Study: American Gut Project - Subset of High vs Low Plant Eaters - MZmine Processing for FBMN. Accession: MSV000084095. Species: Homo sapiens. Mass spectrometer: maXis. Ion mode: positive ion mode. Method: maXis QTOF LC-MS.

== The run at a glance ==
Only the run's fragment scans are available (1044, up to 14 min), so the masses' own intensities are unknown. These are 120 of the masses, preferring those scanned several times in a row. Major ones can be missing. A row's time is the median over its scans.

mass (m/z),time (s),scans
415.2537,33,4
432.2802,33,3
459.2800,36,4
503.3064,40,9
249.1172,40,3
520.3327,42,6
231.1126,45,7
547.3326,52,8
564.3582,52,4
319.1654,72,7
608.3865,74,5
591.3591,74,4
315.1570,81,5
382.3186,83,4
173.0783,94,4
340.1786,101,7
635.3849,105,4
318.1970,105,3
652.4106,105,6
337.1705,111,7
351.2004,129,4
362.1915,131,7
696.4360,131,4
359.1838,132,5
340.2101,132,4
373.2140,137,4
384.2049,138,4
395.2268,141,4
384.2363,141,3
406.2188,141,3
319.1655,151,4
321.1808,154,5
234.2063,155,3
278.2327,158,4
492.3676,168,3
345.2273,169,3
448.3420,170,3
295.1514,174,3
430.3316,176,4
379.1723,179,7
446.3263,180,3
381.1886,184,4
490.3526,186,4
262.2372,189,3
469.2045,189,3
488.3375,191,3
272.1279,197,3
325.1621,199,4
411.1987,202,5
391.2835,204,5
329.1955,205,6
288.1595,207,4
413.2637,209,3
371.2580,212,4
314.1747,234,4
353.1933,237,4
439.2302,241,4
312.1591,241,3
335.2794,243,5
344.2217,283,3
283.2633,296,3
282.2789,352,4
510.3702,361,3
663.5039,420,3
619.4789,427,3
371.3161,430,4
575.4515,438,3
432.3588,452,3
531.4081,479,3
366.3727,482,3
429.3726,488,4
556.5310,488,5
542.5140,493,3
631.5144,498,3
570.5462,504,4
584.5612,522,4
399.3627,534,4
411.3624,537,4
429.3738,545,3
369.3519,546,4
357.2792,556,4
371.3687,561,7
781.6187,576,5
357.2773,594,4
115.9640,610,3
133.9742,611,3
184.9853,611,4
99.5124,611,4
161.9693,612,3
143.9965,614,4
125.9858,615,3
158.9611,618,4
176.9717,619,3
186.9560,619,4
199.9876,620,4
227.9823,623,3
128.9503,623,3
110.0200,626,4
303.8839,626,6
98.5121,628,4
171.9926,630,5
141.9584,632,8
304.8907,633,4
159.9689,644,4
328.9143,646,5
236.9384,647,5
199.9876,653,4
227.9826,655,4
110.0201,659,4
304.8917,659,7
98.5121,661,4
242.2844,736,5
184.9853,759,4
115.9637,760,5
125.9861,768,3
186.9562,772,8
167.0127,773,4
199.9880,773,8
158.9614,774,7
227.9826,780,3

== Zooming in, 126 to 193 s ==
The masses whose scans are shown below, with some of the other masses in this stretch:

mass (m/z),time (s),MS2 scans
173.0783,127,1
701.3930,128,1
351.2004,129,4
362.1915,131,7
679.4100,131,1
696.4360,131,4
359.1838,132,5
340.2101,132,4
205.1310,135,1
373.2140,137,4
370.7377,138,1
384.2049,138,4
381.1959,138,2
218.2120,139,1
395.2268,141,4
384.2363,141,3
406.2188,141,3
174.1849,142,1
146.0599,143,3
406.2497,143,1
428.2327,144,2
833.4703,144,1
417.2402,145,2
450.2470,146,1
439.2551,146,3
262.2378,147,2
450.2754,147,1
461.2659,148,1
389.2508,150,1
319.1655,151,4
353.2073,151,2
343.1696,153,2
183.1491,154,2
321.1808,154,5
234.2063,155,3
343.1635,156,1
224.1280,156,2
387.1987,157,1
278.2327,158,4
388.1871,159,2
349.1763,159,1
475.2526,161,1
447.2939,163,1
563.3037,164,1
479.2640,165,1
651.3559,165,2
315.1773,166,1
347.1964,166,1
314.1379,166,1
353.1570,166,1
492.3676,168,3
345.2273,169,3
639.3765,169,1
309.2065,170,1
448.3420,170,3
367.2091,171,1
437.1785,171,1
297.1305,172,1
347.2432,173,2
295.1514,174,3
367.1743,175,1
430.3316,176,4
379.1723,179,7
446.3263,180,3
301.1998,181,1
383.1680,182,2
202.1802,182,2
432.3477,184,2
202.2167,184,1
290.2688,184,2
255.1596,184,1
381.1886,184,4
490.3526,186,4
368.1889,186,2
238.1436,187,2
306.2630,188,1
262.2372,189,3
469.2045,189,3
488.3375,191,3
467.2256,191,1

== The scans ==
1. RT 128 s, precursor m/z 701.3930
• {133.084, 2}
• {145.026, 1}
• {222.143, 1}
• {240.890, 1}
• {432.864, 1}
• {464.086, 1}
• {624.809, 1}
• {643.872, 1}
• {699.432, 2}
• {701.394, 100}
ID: The ion is C30H62NaO16+. Another ion of the same compound would help confirm this.

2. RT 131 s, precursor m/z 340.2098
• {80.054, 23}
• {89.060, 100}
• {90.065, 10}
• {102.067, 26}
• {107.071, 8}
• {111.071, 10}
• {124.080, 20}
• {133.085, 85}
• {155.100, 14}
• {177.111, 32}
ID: Fragments with one fitting formula: 107.071 C4H11O3+, 89.060 C4H9O2+. Commonly read as 89.060 (polyethylene glycol unit), though other structures fit. Formula candidates: C18H30NO5+, score 0.14. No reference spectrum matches.

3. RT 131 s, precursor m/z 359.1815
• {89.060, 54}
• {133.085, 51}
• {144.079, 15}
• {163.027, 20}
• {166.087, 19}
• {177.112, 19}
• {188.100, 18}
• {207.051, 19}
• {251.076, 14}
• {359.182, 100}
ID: Fragments with one fitting formula: 166.087 C9H12NO2+, 89.060 C4H9O2+. Commonly read as 89.060 (polyethylene glycol unit), though other structures fit. No confident formula. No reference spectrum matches.

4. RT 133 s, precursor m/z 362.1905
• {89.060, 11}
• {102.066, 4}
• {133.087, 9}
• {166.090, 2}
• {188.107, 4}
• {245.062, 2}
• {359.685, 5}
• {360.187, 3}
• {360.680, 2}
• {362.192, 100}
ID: Fragments with one fitting formula: 89.060 C4H9O2+. Commonly read as 89.060 (polyethylene glycol unit), though other structures fit. No confident formula. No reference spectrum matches.

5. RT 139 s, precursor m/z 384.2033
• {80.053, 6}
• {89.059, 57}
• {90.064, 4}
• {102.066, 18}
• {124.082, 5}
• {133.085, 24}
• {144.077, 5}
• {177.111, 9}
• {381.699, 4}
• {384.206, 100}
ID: Fragments with one fitting formula: 89.059 C4H9O2+. Commonly read as 89.059 (polyethylene glycol unit), though other structures fit. No confident formula. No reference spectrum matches.

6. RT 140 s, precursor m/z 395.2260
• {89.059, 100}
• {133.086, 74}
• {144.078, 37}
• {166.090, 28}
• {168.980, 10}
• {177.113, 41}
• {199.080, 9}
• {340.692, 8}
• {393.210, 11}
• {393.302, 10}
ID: Fragments with one fitting formula: 133.086 C6H13O3+, 89.059 C4H9O2+. Commonly read as 133.086 (polyethylene glycol unit), 89.059 (polyethylene glycol unit), though other structures fit. No confident formula. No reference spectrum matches.

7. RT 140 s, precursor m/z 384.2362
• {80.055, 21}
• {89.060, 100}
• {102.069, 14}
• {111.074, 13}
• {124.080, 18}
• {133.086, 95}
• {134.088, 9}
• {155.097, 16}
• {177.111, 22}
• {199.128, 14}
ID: Fragments with one fitting formula: 133.086 C6H13O3+, 89.060 C4H9O2+. Commonly read as 133.086 (polyethylene glycol unit), 89.060 (polyethylene glycol unit), though other structures fit. Formula candidates: C20H34NO6+, score 0.11. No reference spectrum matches.

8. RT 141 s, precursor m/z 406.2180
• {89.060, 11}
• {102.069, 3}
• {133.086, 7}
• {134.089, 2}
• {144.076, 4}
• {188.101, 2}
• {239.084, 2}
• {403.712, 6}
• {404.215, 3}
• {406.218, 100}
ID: Fragments with one fitting formula: 144.076 C5H10N3O2+, 133.086 C6H13O3+, 89.060 C4H9O2+. Commonly read as 133.086 (polyethylene glycol unit), 89.060 (polyethylene glycol unit), though other structures fit. No confident formula. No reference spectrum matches.

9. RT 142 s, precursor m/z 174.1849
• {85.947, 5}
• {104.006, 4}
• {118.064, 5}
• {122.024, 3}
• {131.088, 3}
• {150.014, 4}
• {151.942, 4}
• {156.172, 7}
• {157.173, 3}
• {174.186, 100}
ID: Ion formula probably C10H24NO+. This scan alone may not settle the call.

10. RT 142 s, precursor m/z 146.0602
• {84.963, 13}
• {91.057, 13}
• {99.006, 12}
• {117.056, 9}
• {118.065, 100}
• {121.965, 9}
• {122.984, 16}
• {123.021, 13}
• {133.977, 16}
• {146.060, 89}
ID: The ion is C9H8NO+. (p = 1.00)

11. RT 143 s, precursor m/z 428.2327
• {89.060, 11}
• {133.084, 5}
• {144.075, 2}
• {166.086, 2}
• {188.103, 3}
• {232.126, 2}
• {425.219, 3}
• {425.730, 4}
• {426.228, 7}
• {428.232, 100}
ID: Fragments with one fitting formula: 89.060 C4H9O2+. Commonly read as 89.060 (polyethylene glycol unit), though other structures fit. No confident formula. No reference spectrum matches.

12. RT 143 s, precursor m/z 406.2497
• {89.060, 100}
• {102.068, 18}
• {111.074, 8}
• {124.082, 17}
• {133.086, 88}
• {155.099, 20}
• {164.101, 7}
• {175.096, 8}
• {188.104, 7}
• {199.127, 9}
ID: Fragments with one fitting formula: 133.086 C6H13O3+, 89.060 C4H9O2+. Commonly read as 133.086 (polyethylene glycol unit), 89.060 (polyethylene glycol unit), though other structures fit. No confident formula. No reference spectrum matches.

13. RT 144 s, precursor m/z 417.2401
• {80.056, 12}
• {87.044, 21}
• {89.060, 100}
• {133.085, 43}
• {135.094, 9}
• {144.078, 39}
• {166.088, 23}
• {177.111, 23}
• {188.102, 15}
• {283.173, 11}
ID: Fragments with one fitting formula: 89.060 C4H9O2+, 87.044 C4H7O2+. Commonly read as 89.060 (polyethylene glycol unit), though other structures fit. No confident formula. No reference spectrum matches.

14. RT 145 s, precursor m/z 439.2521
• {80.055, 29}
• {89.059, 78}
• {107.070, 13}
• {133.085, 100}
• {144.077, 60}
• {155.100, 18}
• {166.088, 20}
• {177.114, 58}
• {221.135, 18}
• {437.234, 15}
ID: Fragments with one fitting formula: 107.070 C4H11O3+, 89.059 C4H9O2+. Commonly read as 89.059 (polyethylene glycol unit), though other structures fit. No confident formula. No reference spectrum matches.

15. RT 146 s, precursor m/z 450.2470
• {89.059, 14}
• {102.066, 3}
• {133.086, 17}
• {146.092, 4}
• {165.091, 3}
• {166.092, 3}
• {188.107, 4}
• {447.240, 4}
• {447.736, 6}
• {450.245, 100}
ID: Fragments with one fitting formula: 146.092 C5H12N3O2+, 133.086 C6H13O3+, 89.059 C4H9O2+. Commonly read as 133.086 (polyethylene glycol unit), 89.059 (polyethylene glycol unit), though other structures fit. No confident formula. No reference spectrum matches.

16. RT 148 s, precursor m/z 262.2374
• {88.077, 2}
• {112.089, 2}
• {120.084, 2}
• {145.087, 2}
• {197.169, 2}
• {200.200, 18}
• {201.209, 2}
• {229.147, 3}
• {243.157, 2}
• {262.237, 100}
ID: Ion formula probably C14H32NO3+. (p = 0.74)

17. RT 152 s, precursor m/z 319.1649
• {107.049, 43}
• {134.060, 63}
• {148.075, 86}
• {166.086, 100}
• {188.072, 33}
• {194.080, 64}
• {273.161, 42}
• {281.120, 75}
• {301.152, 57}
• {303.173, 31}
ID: C17H23N2O4+; most likely C17H22N2O4 as [M+H]+. No structure assigned.

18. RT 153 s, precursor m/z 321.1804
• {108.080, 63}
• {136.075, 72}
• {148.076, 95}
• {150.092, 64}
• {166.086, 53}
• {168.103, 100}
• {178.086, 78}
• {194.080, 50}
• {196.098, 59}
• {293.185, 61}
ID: Precursor loses CO to 293.185. Ion formula probably C17H25N2O4+. (p = 0.56)

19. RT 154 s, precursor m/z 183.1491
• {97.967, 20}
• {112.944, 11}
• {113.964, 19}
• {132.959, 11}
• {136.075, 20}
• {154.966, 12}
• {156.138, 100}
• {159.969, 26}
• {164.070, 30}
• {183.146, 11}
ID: Precursor loses HCN to 156.138. The ion is C10H19N2O+. This scan alone may not settle the call. Some main peaks are unassigned, so the spectrum may be mixed.

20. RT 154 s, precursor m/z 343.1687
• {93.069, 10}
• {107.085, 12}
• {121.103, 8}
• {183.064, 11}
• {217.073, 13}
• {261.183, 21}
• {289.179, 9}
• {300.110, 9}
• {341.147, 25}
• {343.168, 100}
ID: Fragments with one fitting formula: 107.085 C8H11+. No confident formula. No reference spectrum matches.

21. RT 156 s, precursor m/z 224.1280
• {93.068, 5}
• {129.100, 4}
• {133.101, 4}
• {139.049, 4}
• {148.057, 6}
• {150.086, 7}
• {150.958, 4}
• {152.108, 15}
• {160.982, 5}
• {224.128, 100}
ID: Ion formula probably C12H18NO3+. The call may need more than this one scan.

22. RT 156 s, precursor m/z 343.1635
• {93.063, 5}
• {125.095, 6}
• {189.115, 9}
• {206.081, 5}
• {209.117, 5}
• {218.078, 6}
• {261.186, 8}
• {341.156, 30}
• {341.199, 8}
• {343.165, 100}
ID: No confident formula. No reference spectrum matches.

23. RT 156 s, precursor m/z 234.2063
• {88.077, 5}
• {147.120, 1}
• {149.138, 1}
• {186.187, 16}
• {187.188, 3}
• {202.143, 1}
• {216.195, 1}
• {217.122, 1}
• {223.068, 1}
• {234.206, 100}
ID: The ion is C12H28NO3+. This scan alone may not settle the call.

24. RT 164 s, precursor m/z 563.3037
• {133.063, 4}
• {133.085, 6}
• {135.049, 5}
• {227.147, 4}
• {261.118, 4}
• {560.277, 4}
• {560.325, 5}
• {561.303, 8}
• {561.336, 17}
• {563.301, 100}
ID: No confident formula. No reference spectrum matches.

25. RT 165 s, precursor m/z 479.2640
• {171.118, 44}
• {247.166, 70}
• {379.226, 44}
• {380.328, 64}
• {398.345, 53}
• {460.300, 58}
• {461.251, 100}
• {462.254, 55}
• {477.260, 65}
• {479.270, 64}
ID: Precursor loses H2O to 461.251. No confident formula. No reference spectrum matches.

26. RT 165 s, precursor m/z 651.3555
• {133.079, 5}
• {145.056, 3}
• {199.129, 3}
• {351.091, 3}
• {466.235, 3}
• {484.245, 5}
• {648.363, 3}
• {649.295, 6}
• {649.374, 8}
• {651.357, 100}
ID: The ion is C29H56NaO14+. Another ion of the same compound would help confirm this.

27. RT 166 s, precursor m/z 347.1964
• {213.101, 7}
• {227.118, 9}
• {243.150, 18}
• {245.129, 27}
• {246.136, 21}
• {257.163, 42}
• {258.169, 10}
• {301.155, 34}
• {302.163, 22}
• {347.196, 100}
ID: Precursor loses C2H6O to 301.155. Ion formula probably C19H27N2O4+. (p = 0.50)

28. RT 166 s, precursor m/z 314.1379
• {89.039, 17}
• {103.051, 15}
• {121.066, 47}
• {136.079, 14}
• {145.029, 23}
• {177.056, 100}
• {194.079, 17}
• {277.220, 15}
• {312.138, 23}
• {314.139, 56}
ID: [M+H]+ of C18H19NO4; probably feruloyltyramine, COc1cc(C=CC(=O)NCCc2ccc(O)cc2)ccc1O or a near isomer.

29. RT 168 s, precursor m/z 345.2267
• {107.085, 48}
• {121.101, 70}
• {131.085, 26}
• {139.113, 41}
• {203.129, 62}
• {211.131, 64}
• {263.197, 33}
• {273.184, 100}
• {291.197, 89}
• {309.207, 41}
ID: C18H33O6+; most likely C18H32O6 as [M+H]+. No structure assigned.

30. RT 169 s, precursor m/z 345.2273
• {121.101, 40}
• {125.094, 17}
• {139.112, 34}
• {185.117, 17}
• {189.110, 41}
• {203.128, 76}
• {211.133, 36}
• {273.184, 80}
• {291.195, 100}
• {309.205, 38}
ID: C18H33O6+; most likely C18H32O6 as [M+H]+. No structure assigned. (p = 0.95).
Structure candidates for C18H32O6 [M+H]+, most likely first: delta14-9-PhytoF, CCC(O)C=CC(O)C1CC(O)C(CCCCCCCC(=O)O)O1 (0.13); FA 18:2+4O, CCC(O)C1CC(O)C(C=CC(O)CCCCCCCC(=O)O)O1 (0.08); delta10-13-PhytoF, CCC1OC(C(O)C=CC(O)CCCCCCCC(=O)O)CC1O (0.06); delta14-10-PhytoF, CCC(O)C=CC1OC(C(O)CCCCCCCC(=O)O)CC1O (0.04); other (0.69)

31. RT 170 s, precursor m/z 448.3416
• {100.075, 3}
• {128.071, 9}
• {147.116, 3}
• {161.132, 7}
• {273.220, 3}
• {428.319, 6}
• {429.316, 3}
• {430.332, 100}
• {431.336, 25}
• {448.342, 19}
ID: The ion is C27H46NO4+. (p = 1.00)

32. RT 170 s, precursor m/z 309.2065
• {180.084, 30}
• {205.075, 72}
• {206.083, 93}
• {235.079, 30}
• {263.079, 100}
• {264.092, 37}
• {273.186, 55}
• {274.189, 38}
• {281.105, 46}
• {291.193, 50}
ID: Precursor loses 2 H2O to 273.186. Ion formula probably C18H29O4+. May be an in-source fragment. Some main peaks are unassigned, so the spectrum may be mixed.

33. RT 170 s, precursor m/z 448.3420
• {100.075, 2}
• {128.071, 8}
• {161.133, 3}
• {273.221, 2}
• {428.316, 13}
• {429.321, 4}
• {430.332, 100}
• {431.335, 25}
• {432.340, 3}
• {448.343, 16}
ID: The ion is C27H46NO4+. (p = 1.00) Likely class: Steroids and steroid derivatives.

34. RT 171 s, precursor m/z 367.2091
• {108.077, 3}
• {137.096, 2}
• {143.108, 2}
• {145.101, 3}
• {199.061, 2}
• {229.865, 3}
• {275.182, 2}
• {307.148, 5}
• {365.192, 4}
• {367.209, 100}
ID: Appears at about the same time as scan 29, and together they fit one molecule, C18H32O6, as [M+H]+ there and [M+Na]+ here. So this ion is probably C18H32NaO6+.

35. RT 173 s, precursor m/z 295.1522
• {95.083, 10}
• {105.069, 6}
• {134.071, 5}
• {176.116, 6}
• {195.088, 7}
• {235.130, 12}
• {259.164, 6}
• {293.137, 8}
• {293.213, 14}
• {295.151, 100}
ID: Precursor loses C2H4O2 to 235.130. Fragments with one fitting formula: 134.071 C7H8N3+, 105.069 C8H9+. No confident formula. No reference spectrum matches.

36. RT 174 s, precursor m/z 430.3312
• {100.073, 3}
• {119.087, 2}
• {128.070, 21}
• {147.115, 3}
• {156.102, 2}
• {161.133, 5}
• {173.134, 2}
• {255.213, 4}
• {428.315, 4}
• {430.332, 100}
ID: The ion is C27H44NO3+. (p = 0.97)

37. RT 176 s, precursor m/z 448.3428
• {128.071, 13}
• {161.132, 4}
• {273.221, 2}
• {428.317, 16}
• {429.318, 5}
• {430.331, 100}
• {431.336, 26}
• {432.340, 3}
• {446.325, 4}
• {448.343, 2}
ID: The ion is C27H46NO4+. (p = 1.00)

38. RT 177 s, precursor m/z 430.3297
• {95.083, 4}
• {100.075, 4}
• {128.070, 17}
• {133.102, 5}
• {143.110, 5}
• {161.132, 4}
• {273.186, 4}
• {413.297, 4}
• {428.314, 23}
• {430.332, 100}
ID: Ion formula probably C27H44NO3+.

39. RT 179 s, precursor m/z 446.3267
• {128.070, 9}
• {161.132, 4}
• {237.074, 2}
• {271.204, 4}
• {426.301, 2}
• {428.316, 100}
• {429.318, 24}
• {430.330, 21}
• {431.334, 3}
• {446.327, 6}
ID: The ion is C27H44NO4+. (p = 1.00) Likely class: Steroids and steroid derivatives.

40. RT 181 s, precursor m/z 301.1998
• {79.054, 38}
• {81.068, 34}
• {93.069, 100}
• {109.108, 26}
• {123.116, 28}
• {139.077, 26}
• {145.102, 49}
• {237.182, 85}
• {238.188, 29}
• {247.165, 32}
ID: Ion formula probably C16H29O5+. This scan alone may not settle the call.

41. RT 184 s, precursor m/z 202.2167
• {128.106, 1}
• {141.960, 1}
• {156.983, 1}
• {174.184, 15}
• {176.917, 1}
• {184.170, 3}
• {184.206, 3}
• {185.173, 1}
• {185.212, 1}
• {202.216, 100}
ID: C12H28NO+; most likely C12H27NO as [M+H]+. No structure assigned. (p = 0.94)

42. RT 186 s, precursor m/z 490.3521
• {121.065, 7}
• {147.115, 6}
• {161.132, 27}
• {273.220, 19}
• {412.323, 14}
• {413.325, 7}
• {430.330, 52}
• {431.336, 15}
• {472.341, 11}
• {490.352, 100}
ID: C29H48NO5+; most likely C29H47NO5 as [M+H]+. No structure assigned. (p = 0.92).
Structure candidates for C29H47NO5 [M+H]+, most likely first: CC(=O)OC1CC(CO)CNC12OC1CC3C4CCC5CC(O)CCC5(C)C4CCC3(C)C1C2C (in silico) (0.15); CC(=O)OC1CCC2(C)C(CCC3C2CCC2(C)C3CC3OC4(NCC(CO)CC4O)C(C)C32)C1 (in silico) (0.03); other (0.82)

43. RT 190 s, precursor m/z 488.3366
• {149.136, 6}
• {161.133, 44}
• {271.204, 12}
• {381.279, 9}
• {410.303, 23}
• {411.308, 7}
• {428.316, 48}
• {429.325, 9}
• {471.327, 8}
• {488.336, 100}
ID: C29H46NO5+; most likely C29H45NO5 as [M+H]+. No structure assigned. (p = 0.92)

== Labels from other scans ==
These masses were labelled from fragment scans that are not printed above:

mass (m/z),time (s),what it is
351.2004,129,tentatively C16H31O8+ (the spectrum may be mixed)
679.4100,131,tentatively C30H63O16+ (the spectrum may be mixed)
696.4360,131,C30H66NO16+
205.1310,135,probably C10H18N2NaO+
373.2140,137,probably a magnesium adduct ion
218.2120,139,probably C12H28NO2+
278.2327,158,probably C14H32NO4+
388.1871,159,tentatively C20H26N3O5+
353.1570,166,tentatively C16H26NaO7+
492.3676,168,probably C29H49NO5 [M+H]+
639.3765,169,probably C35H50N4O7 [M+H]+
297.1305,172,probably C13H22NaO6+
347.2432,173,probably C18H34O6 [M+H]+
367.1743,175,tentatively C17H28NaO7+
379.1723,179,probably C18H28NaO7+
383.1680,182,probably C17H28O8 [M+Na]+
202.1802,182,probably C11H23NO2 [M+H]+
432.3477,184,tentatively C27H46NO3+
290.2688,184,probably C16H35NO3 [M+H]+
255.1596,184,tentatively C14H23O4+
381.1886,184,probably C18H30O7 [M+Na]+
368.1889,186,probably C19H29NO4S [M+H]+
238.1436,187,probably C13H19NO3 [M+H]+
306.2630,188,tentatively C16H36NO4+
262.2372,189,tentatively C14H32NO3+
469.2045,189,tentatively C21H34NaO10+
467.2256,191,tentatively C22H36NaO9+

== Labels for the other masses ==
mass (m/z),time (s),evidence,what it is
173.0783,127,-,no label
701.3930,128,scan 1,probably C30H62NaO16+
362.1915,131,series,"probably a PEG-type polymer or detergent, in a series 44.026 Da apart in neutral mass"
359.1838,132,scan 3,no label
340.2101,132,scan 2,no label
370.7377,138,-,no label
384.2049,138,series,"probably a PEG-type polymer or detergent, in a series 44.026 Da apart in neutral mass"
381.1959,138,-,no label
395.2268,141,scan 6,no label
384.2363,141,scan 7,no label
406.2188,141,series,"probably a PEG-type polymer or detergent, in a series 44.026 Da apart in neutral mass"
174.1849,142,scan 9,tentatively C10H24NO+
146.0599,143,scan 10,C9H8NO+
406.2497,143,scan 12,no label
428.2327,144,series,"probably a PEG-type polymer or detergent, in a series 44.026 Da apart in neutral mass"
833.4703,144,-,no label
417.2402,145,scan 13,no label
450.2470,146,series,"probably a PEG-type polymer or detergent, in a series 44.026 Da apart in neutral mass"
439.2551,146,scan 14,no label
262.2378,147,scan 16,tentatively C14H32NO3+
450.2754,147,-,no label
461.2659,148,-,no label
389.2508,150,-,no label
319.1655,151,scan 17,probably C17H22N2O4 [M+H]+
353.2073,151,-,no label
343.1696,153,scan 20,no label
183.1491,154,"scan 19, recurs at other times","probably C10H19N2O+ (the spectrum may be mixed) (perhaps background, or a peak's tail)"
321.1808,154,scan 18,tentatively C17H25N2O4+
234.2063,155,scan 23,probably C12H28NO3+
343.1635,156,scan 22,no label
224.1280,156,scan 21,tentatively C12H18NO3+
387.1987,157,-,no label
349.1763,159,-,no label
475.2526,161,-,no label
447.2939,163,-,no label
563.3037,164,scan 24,no label
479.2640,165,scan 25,no label
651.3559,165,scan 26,probably C29H56NaO14+
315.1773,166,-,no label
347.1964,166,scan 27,tentatively C19H27N2O4+
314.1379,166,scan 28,"likely feruloyltyramine or an isomer, C18H19NO4 [M+H]+"
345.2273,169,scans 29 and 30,probably C18H32O6 [M+H]+
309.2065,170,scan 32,tentatively C18H29O4+ (the spectrum may be mixed)
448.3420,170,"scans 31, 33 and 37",C27H46NO4+
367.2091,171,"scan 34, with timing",probably [M+Na]+ of the molecule that gives 345.2273 (C18H32O6)
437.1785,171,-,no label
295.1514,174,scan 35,no label
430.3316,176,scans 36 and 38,C27H44NO3+
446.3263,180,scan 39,C27H44NO4+
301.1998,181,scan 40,tentatively C16H29O5+
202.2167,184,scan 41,probably C12H27NO [M+H]+
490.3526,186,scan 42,probably C29H47NO5 [M+H]+
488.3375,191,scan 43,probably C29H45NO5 [M+H]+

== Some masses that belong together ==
- At 169 s, 2 masses probably come from one molecule, C18H32O6: 345.2273 [M+H]+ and 367.2091 [M+Na]+.